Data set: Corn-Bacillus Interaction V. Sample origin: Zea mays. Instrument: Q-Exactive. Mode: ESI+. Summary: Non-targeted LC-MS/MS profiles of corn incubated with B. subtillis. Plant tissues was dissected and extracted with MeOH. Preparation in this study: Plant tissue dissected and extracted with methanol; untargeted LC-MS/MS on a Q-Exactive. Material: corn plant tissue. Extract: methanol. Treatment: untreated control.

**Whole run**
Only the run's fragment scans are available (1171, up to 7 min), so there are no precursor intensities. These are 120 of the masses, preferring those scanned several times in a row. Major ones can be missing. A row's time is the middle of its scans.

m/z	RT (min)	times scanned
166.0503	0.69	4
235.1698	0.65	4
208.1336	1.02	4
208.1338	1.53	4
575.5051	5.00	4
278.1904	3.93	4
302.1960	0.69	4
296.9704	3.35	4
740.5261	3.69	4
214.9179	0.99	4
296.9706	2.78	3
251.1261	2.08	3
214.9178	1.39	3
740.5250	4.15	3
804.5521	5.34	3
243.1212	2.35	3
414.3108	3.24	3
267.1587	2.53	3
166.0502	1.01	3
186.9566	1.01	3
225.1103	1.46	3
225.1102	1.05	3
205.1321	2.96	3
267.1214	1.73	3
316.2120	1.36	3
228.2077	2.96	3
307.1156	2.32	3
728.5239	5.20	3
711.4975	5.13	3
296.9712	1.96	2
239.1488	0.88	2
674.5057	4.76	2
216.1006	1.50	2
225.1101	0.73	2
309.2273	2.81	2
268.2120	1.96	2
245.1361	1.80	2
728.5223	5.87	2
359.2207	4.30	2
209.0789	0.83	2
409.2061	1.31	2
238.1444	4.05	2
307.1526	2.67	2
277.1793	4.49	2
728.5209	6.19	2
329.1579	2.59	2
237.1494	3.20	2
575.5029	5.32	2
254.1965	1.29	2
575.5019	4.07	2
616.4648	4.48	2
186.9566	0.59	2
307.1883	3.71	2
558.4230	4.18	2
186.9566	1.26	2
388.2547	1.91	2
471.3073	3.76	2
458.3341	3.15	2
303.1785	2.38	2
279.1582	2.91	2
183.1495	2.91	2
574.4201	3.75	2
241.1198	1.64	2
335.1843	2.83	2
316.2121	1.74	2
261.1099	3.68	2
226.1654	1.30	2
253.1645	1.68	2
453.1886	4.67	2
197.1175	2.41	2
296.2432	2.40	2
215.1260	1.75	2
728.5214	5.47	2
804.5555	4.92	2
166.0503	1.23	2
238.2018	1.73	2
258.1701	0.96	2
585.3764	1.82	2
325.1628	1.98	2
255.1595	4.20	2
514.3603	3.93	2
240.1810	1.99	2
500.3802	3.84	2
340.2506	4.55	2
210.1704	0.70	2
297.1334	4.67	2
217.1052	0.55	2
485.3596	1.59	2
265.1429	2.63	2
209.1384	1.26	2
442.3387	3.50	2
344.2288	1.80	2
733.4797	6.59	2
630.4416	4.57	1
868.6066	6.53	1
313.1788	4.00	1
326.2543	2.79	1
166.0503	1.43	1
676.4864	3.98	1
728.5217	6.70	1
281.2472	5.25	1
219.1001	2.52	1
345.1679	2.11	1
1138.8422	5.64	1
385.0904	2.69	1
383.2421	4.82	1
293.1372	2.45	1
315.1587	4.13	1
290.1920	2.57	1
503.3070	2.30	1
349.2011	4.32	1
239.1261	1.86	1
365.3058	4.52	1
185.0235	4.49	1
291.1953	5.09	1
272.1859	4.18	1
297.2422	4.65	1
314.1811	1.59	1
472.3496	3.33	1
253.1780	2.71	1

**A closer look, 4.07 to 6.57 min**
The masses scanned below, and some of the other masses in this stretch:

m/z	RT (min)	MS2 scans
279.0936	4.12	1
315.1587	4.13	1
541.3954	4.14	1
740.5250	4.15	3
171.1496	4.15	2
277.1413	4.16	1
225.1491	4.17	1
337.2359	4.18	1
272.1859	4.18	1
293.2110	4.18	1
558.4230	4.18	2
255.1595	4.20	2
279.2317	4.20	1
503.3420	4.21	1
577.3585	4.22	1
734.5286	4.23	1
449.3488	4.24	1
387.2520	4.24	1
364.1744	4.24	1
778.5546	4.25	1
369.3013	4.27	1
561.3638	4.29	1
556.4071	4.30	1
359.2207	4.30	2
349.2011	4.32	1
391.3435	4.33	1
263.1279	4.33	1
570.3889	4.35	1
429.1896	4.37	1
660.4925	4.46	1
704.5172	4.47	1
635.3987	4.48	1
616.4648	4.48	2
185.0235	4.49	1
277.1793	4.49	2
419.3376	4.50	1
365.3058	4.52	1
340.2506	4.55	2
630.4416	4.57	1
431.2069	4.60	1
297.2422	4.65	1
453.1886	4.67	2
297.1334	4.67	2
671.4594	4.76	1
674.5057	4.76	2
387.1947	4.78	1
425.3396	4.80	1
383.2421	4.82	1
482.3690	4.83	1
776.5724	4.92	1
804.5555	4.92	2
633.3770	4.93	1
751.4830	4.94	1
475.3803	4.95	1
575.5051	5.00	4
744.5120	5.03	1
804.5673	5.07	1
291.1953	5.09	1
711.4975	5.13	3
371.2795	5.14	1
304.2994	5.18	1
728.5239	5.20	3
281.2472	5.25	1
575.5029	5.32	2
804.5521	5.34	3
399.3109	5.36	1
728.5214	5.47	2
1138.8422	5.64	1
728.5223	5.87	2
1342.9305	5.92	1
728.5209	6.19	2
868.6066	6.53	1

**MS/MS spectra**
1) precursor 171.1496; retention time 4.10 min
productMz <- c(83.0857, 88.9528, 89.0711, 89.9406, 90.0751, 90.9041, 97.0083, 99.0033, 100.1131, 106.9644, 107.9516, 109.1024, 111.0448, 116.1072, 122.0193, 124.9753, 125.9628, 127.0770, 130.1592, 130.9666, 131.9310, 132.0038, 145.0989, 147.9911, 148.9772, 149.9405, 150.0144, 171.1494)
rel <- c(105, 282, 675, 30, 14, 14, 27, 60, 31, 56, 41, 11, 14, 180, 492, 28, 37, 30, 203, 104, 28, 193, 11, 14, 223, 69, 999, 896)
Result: Best ion formula, uncertain: C9H19N2O+. Possibly formed in the source. Some main peaks are unassigned, so the spectrum may be mixed.

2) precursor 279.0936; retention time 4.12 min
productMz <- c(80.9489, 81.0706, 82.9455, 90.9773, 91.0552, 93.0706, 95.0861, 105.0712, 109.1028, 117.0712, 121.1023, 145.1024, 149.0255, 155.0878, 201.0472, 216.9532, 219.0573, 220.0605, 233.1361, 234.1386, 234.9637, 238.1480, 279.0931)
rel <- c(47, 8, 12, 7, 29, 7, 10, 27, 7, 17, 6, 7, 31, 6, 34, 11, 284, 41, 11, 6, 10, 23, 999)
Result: Best ion formula, uncertain: C18H16OP+.

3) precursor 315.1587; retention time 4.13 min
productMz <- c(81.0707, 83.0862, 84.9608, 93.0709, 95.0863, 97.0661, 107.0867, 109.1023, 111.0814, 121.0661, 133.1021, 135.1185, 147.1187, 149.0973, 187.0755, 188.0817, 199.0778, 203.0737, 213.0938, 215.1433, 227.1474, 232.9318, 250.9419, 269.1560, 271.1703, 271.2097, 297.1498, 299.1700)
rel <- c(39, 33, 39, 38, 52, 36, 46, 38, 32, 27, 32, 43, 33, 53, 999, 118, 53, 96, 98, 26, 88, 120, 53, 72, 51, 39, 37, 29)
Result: Tentatively CC(=O)c1ccc2c(c1)C(=O)CC1C(C)(C(=O)O)CCCC21C (C19H22O4, [M+H]+). Estimated probability 0.51.
Structure candidates for C19H22O4 [M+H]+, most likely first: CC(=O)c1ccc2c(c1)C(=O)CC1C(C)(C(=O)O)CCCC21C: 0.51; something else: 0.49
Peak assignments: 271.1703: C18H23O2+ (CO2 lost); 187.0755: C12H11O2+; 95.0863: C7H11+

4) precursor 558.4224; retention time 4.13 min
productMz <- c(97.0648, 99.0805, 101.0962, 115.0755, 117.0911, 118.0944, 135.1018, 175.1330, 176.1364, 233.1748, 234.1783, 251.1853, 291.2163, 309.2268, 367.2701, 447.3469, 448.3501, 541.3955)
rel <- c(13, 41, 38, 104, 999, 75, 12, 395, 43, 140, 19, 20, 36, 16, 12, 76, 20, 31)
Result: Tentatively PPG (9), CC(O)COC(C)COC(C)COC(C)COC(C)COC(C)COC(C)COC(C)COC(C)CO (C27H56O10, [M+NH4]+). Estimated probability 0.67.
Structure candidates for C27H56O10 [M+NH4]+, most likely first: PPG (9), CC(O)COC(C)COC(C)COC(C)COC(C)COC(C)COC(C)COC(C)COC(C)CO: 0.67; something else: 0.33
Peak assignments: 233.1748: C12H25O4+; 175.1330: C9H19O3+; 117.0911: C6H13O2+; 115.0755: C6H11O2+; 99.0805: C6H11O+

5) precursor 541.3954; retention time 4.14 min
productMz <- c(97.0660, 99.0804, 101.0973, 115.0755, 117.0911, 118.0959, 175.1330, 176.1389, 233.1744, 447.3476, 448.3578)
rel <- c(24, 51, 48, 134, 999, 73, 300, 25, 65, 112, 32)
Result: Appears at about the same time as scan 4, and together they fit one molecule, C27H56O10, as [M+NH4]+ there and [M+H]+ here. Tentatively PPG (9), CC(O)COC(C)COC(C)COC(C)COC(C)COC(C)COC(C)COC(C)COC(C)CO (C27H56O10, [M+H]+). Estimated probability 0.67.
Structure candidates for C27H56O10 [M+H]+, most likely first: PPG (9), CC(O)COC(C)COC(C)COC(C)COC(C)COC(C)COC(C)COC(C)COC(C)CO: 0.67; something else: 0.33
Peak assignments: 233.1744: C12H25O4+; 175.1330: C9H19O3+; 117.0911: C6H13O2+; 115.0755: C6H11O2+; 99.0804: C6H11O+

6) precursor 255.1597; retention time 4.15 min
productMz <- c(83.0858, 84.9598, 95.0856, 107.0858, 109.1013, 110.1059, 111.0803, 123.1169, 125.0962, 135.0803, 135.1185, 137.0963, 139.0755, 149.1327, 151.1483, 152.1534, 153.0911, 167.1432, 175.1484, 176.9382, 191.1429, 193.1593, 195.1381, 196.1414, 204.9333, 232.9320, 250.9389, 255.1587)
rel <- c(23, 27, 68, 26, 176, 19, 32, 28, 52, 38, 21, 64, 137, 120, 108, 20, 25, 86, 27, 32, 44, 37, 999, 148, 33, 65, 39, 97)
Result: Ion C14H23O4+, likely [M+H]+ of C14H22O4; structure open. Estimated probability 0.89.
Peak assignments: 255.1587: C14H23O4+ (precursor); 195.1381: C12H19O2+ (C2H4O2 lost); 191.1429: C13H19O+ (CH2O2 + H2O lost); 167.1432: C11H19O+ (C3H4O3 lost); 151.1483: C11H19+; 149.1327: C11H17+; 139.0755: C8H11O2+; 137.0963: C9H13O+; 125.0962: C8H13O+; 109.1013: C8H13+; 95.0856: C7H11+

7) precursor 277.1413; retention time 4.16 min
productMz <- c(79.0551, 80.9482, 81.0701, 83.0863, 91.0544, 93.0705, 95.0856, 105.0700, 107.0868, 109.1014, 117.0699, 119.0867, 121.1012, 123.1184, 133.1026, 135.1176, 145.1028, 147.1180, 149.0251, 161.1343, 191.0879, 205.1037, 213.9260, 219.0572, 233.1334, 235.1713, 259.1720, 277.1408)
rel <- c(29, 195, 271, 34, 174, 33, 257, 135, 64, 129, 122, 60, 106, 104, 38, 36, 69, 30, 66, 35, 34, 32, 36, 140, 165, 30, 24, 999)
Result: Comes out with scan 6, and together they fit one molecule, C14H22O4, as [M+H]+ there and [M+Na]+ here. So this ion is probably C14H22NaO4+.
Peak assignments: 277.1408: C14H22NaO4+ (precursor); 135.1176: C10H15+; 121.1012: C9H13+; 117.0699: C9H9+; 109.1014: C8H13+; 105.0700: C8H9+; 95.0856: C7H11+; 93.0705: C7H9+; 91.0544: C7H7+; 83.0863: C6H11+; 81.0701: C6H9+; 79.0551: C6H7+

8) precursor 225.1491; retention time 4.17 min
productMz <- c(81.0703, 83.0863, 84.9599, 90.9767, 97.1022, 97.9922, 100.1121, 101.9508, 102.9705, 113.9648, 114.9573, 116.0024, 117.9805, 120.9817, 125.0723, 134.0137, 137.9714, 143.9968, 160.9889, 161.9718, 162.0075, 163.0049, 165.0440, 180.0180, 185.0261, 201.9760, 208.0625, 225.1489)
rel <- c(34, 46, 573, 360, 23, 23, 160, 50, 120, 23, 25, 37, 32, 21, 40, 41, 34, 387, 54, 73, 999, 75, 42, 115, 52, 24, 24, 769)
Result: Best ion formula, uncertain: C13H21O3+. A better scan would help confirm this. Some main peaks are unassigned, so the spectrum may be mixed.

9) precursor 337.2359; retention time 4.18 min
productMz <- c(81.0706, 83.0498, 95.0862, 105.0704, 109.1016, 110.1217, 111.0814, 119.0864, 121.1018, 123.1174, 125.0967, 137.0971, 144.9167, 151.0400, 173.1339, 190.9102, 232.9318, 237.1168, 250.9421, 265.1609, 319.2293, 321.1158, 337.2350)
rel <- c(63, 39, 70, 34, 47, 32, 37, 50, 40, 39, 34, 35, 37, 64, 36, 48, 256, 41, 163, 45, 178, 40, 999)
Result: Fragments with one fitting formula: 125.0967 C8H13O+, 123.1174 C9H15+, 121.1018 C9H13+, 119.0864 C9H11+, 111.0814 C7H11O+, 109.1016 C8H13+, 105.0704 C8H9+, 95.0862 C7H11+, 83.0498 C5H7O+, 81.0706 C6H9+. No confident formula. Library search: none.

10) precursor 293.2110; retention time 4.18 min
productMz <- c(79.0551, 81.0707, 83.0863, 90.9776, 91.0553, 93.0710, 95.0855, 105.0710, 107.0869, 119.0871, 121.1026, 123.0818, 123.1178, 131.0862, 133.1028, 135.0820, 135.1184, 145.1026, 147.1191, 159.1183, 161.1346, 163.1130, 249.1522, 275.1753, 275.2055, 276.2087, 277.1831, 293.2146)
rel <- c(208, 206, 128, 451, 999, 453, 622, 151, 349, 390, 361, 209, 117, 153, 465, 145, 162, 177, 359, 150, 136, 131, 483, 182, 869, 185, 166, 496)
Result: Ion formula C18H29O3+; adduct and structure open.

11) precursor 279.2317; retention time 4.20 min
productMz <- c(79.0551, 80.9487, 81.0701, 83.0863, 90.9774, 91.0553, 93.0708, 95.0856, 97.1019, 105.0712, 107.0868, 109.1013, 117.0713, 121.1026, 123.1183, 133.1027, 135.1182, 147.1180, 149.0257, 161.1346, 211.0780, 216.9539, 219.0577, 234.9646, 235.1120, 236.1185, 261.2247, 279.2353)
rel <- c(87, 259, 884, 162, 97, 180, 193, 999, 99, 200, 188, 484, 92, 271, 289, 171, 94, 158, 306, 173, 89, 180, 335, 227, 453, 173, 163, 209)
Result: Ion formula C18H31O2+; adduct and structure open. A better scan would help confirm this.

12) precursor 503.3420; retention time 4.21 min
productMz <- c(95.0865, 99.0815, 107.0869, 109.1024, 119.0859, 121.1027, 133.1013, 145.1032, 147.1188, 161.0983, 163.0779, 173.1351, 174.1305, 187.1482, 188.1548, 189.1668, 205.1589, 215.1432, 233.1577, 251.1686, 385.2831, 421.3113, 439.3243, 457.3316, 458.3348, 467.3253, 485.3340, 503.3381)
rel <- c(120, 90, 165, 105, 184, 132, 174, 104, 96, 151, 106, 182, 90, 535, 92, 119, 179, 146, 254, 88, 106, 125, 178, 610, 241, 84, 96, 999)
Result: Mass differences fit CH2O2 + H2O to 439.3243. Fragments with one fitting formula: 133.1013 C10H13+, 119.0859 C9H11+. No confident formula. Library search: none.

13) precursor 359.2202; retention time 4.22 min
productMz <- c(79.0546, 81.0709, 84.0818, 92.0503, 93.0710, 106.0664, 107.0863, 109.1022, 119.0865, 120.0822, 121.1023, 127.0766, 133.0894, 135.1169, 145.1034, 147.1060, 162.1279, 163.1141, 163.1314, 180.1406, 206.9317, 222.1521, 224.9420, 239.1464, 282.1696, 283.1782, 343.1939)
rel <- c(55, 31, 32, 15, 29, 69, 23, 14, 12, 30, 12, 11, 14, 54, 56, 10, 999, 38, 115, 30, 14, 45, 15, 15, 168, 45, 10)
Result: Ion formula C20H32NaO4+; adduct and structure open. This ion alone may not settle the call. Some main peaks are unassigned, so the spectrum may be mixed.

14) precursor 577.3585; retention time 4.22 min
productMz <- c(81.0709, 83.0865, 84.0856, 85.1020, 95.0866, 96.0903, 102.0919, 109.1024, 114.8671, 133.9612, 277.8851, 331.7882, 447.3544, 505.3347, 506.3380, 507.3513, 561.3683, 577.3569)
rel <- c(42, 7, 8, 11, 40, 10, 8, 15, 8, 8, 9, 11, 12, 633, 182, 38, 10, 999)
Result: Best ion formula, uncertain: C27H54NaO11+. A better scan would help confirm this. Estimated probability 0.73.
Structure candidates for C27H54O11 [M+Na]+, most likely first: CCCCCCCCOCCOCCOCCOCCOCCOCCOCCOCCOCCC(=O)O: 0.32; something else: 0.68
Peak assignments: 577.3569: C27H54NaO11+ (precursor); 507.3513: C26H51O9+ (CH3NaO2 lost); 505.3347: C24H50NaO9+ (C3H4O2 lost); 81.0709: C6H9+

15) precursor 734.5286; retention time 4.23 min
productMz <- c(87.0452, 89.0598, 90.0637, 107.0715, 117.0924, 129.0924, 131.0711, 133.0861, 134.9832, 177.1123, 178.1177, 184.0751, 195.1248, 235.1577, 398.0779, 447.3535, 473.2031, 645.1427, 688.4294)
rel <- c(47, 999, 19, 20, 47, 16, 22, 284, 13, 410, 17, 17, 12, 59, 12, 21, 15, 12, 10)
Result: Ion C35H76NO14+, likely [M+NH4]+ of C35H72O14; structure open. Estimated probability 0.76.
Structure candidates for C35H72O14 [M+NH4]+, most likely first: CC(CO)OCC(C)OCC(C)OCC(C)OCC(C)OCC(C)OCC(C)OCC(C)OCC(C)OCCOCCOCCOCCO (in silico): 0.14; CCCCCCCCCOCCOCCOCCOCCOCCOCCOCCOCCOCCOCCOCCOCCOCCO: 0.05; something else: 0.81
Peak assignments: 177.1123: C8H17O4+; 133.0861: C6H13O3+; 89.0598: C4H9O2+

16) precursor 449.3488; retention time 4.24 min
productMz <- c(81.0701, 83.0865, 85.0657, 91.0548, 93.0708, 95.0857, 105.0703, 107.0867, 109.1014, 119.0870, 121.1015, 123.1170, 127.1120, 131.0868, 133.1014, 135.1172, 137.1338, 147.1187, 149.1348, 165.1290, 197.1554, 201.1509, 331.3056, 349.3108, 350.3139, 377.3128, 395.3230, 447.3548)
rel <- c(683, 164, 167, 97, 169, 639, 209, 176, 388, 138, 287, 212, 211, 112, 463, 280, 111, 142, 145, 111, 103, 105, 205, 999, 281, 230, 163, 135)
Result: Fragments with one fitting formula: 135.1172 C10H15+, 133.1014 C10H13+, 127.1120 C8H15O+, 123.1170 C9H15+, 121.1015 C9H13+, 109.1014 C8H13+, 105.0703 C8H9+, 95.0857 C7H11+, 91.0548 C7H7+, 85.0657 C5H9O+, 81.0701 C6H9+. Ranked ion formulas (unconfirmed): C24H49O7+, score 0.37. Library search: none.

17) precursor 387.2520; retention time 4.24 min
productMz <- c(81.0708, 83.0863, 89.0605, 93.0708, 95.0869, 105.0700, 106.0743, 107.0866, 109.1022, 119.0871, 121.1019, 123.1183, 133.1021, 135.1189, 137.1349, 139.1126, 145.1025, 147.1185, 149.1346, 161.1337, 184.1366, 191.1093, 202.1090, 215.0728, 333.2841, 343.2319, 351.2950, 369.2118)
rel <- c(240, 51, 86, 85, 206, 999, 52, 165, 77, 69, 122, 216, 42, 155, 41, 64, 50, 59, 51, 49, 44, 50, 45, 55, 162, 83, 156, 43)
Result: Best ion formula, uncertain: C22H36NaO4+. This ion alone may not settle the call. Estimated probability 0.74.
Peak assignments: 139.1126: C9H15O+; 133.1021: C10H13+; 121.1019: C9H13+; 109.1022: C8H13+; 105.0700: C8H9+; 93.0708: C7H9+; 83.0863: C6H11+; 81.0708: C6H9+

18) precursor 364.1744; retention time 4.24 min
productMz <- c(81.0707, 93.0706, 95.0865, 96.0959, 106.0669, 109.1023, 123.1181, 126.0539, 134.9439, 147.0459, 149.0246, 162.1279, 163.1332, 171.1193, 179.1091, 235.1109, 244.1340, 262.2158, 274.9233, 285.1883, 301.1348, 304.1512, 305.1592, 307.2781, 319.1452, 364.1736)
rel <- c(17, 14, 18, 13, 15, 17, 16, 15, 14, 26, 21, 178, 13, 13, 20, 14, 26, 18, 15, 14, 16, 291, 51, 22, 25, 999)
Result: Fragments with one fitting formula: 162.1279 C11H16N+, 81.0707 C6H9+. No confident formula. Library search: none.

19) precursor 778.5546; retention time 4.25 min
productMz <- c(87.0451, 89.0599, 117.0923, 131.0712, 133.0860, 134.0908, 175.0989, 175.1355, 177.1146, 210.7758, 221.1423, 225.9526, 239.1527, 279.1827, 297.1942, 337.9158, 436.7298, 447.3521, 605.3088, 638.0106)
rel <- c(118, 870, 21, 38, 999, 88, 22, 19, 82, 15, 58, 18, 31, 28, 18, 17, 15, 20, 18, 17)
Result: Ion C37H80NO15+, likely [M+NH4]+ of C37H76O15; structure open. A better scan would help confirm this. Estimated probability 0.74.
Structure candidates for C37H76O15 [M+NH4]+, most likely first: CCCCCCCCCOCCOCCOCCOCCOCCOCCOCCOCCOCCOCCOCCOCCOCCOCCO: 0.27; something else: 0.73
Peak assignments: 133.0860: C6H13O3+; 89.0599: C4H9O2+; 87.0451: C4H7O2+

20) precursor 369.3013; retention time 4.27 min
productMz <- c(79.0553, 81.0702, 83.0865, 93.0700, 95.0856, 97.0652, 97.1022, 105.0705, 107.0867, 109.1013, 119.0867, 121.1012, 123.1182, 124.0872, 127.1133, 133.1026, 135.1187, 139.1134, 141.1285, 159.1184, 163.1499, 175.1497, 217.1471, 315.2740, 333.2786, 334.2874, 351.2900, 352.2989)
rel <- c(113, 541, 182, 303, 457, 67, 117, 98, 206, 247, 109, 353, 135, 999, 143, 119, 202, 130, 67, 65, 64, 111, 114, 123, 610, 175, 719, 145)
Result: Ion formula C22H41O4+; adduct and structure open. Estimated probability 0.93.
Peak assignments: 351.2900: C22H39O3+ (H2O lost); 334.2874: C22H38O2+•; 333.2786: C22H37O2+ (2 H2O lost); 121.1012: C9H13+; 109.1013: C8H13+; 105.0705: C8H9+; 97.1022: C7H13+; 97.0652: C6H9O+; 95.0856: C7H11+; 93.0700: C7H9+; 83.0865: C6H11+; 81.0702: C6H9+

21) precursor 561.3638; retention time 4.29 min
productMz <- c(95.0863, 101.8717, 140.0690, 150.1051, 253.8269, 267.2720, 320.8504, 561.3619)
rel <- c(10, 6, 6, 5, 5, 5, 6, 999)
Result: Ion formula C27H54NaO10+; adduct and structure open. This ion alone may not settle the call.

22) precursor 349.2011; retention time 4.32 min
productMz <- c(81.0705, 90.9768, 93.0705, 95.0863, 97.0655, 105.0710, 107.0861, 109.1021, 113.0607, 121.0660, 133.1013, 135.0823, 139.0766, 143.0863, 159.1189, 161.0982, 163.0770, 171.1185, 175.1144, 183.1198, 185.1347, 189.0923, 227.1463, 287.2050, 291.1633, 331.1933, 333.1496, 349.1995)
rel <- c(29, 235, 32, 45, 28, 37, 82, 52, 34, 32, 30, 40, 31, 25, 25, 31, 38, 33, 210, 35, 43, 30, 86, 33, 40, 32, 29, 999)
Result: Ion formula C20H29O5+; adduct and structure open.

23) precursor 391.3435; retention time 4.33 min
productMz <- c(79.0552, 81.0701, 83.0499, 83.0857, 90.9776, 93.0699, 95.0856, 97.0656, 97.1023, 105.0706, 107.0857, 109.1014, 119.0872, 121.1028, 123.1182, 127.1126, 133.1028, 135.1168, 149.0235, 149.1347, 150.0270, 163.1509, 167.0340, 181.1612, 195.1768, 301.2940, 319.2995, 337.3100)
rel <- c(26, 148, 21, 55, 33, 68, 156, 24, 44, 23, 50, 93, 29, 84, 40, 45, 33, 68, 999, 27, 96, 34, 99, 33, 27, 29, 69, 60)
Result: Fragments with one fitting formula: 135.1168 C10H15+, 109.1014 C8H13+, 95.0856 C7H11+, 93.0699 C7H9+, 83.0857 C6H11+, 81.0701 C6H9+. No confident formula. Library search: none.

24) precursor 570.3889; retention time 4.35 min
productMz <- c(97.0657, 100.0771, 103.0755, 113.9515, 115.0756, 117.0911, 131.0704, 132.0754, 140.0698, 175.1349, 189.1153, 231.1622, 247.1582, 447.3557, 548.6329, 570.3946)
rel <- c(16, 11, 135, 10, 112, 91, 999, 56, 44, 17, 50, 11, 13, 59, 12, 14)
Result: Fragments with one fitting formula: 131.0704 C6H11O3+, 117.0911 C6H13O2+, 115.0756 C6H11O2+, 103.0755 C5H11O2+. No confident formula. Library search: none.

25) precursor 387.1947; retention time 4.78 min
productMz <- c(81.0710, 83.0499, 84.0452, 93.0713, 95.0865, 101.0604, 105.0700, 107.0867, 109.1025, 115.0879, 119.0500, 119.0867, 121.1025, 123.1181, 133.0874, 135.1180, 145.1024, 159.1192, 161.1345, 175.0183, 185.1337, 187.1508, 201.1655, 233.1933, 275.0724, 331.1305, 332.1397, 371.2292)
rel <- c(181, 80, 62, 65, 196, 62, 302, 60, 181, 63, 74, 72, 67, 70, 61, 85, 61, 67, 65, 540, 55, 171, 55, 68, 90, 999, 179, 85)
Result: Best ion formula, uncertain: C21H32KO4+. Estimated probability 0.68.
Peak assignments: 332.1397: C17H25KO4+•; 331.1305: C17H24KO4+ (C4H8 lost); 119.0500: C8H7O+; 105.0700: C8H9+; 101.0604: C5H9O2+; 95.0865: C7H11+; 83.0499: C5H7O+

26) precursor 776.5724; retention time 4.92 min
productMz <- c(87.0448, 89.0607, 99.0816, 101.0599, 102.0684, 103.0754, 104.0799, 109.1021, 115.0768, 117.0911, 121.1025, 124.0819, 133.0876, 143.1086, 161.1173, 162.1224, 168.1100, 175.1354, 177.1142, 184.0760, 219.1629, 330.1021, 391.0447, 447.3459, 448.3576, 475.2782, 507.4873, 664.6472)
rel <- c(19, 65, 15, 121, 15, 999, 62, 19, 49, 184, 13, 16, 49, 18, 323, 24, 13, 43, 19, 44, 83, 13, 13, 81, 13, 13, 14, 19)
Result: Ion C38H82NO14+, likely [M+NH4]+ of C38H78O14; structure open. Estimated probability 0.83.
Structure candidates for C38H78O14 [M+NH4]+, most likely first: CC(O)COC(C)COC(C)COC(C)COC(C)COC(C)COC(C)COC(C)COC(C)COC(C)COC(C)COC(C)COCCO (in silico): 0.06; CCOCC(O)COC(C)COC(C)COC(C)COC(C)COC(C)COC(C)COC(C)COC(C)COC(C)COC(C)COC(C)CO: 0.06; CC(CO)OCC(C)OCC(C)OCC(C)OCC(C)OCC(C)OCC(C)OCC(C)OCC(C)OCC(C)OCC(C)OCC(C)OCCO (in silico): 0.05; something else: 0.83
Peak assignments: 184.0760: C12H10NO+; 161.1173: C8H17O3+; 117.0911: C6H13O2+; 103.0754: C5H11O2+; 101.0599: C5H9O2+; 89.0607: C4H9O2+

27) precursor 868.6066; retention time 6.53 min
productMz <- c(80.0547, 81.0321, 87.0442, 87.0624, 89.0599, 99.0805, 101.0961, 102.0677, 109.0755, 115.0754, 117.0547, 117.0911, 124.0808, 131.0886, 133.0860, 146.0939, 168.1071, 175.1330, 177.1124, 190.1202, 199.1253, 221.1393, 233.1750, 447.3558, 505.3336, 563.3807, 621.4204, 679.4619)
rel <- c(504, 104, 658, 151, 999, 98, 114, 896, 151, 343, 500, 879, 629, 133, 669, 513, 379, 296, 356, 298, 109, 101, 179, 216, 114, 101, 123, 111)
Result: Fragments with one fitting formula: 133.0860 C6H13O3+, 117.0911 C6H13O2+, 117.0547 C5H9O3+, 115.0754 C6H11O2+, 109.0755 C6H9N2+, 99.0805 C6H11O+, 89.0599 C4H9O2+, 87.0442 C4H7O2+. Often a marker: 133.0860 (polyethylene glycol unit), 89.0599 (polyethylene glycol unit); isomers are possible. No confident formula. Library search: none.

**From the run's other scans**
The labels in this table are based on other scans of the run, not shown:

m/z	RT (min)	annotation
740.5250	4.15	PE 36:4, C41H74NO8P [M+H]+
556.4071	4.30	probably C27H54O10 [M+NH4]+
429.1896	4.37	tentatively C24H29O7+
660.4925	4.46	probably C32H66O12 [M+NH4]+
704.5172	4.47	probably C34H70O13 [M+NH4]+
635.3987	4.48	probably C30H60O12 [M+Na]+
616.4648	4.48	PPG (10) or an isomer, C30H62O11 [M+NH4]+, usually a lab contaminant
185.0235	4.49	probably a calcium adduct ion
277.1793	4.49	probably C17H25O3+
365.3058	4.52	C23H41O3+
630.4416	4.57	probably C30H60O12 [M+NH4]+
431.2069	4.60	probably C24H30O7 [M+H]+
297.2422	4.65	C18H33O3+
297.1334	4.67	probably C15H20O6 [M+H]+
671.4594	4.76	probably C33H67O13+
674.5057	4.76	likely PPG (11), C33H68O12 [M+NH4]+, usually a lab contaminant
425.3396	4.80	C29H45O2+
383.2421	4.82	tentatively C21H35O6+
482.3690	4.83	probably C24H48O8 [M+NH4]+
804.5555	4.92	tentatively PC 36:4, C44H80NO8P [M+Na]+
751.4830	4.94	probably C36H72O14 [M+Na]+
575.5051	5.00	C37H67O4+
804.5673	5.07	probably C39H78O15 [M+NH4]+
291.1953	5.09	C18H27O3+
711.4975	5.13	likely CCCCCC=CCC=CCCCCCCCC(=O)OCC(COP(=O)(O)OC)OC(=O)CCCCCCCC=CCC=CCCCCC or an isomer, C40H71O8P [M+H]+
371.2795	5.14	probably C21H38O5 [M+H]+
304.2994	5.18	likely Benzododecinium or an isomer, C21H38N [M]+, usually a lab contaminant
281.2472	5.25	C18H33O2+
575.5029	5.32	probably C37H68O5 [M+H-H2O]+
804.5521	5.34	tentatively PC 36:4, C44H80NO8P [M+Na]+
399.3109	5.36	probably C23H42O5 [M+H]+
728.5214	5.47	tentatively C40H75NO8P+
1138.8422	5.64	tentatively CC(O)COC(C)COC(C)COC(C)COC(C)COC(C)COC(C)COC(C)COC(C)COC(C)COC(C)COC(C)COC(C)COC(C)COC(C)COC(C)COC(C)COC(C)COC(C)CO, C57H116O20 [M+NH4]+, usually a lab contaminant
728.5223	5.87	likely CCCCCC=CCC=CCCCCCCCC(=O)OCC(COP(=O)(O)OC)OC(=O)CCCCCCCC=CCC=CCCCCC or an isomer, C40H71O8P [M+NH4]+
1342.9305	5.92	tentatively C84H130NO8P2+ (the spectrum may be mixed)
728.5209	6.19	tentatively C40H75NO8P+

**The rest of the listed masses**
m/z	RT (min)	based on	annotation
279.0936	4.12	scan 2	tentatively C18H16OP+
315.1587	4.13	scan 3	tentatively CC(=O)c1ccc2c(c1)C(=O)CC1C(C)(C(=O)O)CCCC21C, C19H22O4 [M+H]+
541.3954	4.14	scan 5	tentatively PPG (9), C27H56O10 [M+H]+, usually a lab contaminant
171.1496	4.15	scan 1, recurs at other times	tentatively C9H19N2O+ (the spectrum may be mixed) (perhaps background, or a peak's tail)
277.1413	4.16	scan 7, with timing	probably [M+Na]+ of the molecule that gives 255.1595 (C14H22O4)
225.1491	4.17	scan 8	tentatively C13H21O3+ (the spectrum may be mixed)
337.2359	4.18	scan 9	unknown
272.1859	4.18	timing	probably [M+NH4]+ of the molecule that gives 255.1595 (C14H22O4)
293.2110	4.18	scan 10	probably C18H29O3+
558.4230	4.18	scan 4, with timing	probably [M+NH4]+ of the molecule that gives 541.3954 (tentatively PPG (9)), usually a lab contaminant
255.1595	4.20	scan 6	probably C14H22O4 [M+H]+
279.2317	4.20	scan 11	probably C18H31O2+
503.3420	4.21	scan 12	unknown
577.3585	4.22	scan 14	tentatively C27H54NaO11+
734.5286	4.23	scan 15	probably C35H72O14 [M+NH4]+
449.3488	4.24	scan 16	unknown
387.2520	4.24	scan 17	tentatively C22H36NaO4+
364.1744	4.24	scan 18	unknown
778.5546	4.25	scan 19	probably C37H76O15 [M+NH4]+
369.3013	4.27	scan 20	C22H41O4+
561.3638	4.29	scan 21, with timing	probably [M+Na]+ of the molecule that gives 556.4071 (C27H54O10)
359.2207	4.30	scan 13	probably C20H32NaO4+ (the spectrum may be mixed)
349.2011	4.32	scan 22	probably C20H29O5+
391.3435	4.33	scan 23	unknown
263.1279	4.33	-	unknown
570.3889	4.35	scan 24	unknown
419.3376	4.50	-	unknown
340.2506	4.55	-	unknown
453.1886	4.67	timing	probably [M+Na]+ of the molecule that gives 431.2069 (C24H30O7)
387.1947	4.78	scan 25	tentatively C21H32KO4+
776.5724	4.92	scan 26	probably C38H78O14 [M+NH4]+
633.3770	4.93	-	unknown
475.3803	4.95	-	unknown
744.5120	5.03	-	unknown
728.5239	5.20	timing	probably [M+NH4]+ of the molecule that gives 711.4975 (C40H71O8P)
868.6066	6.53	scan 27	unknown

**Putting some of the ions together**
- At 4.14 min, 2 masses probably come from one molecule, tentatively PPG (9) (C27H56O10), usually a lab contaminant: 541.3954 [M+H]+ and 558.4230 [M+NH4]+.
- At 4.20 min, 3 masses probably come from one molecule, C14H22O4: 255.1595 [M+H]+, 277.1413 [M+Na]+ and 272.1859 [M+NH4]+.
- At 4.30 min, 2 masses probably come from one molecule, C27H54O10: 556.4071 [M+NH4]+ and 561.3638 [M+Na]+.
- At 4.60 min, 2 masses probably come from one molecule, C24H30O7: 431.2069 [M+H]+ and 453.1886 [M+Na]+.
- At 5.13 min, 2 masses probably come from one molecule, likely CCCCCC=CCC=CCCCCCCCC(=O)OCC(COP(=O)(O)OC)OC(=O)CCCCCCCC=CCC=CCCCCC or an isomer (C40H71O8P): 711.4975 [M+H]+ and 728.5239 [M+NH4]+.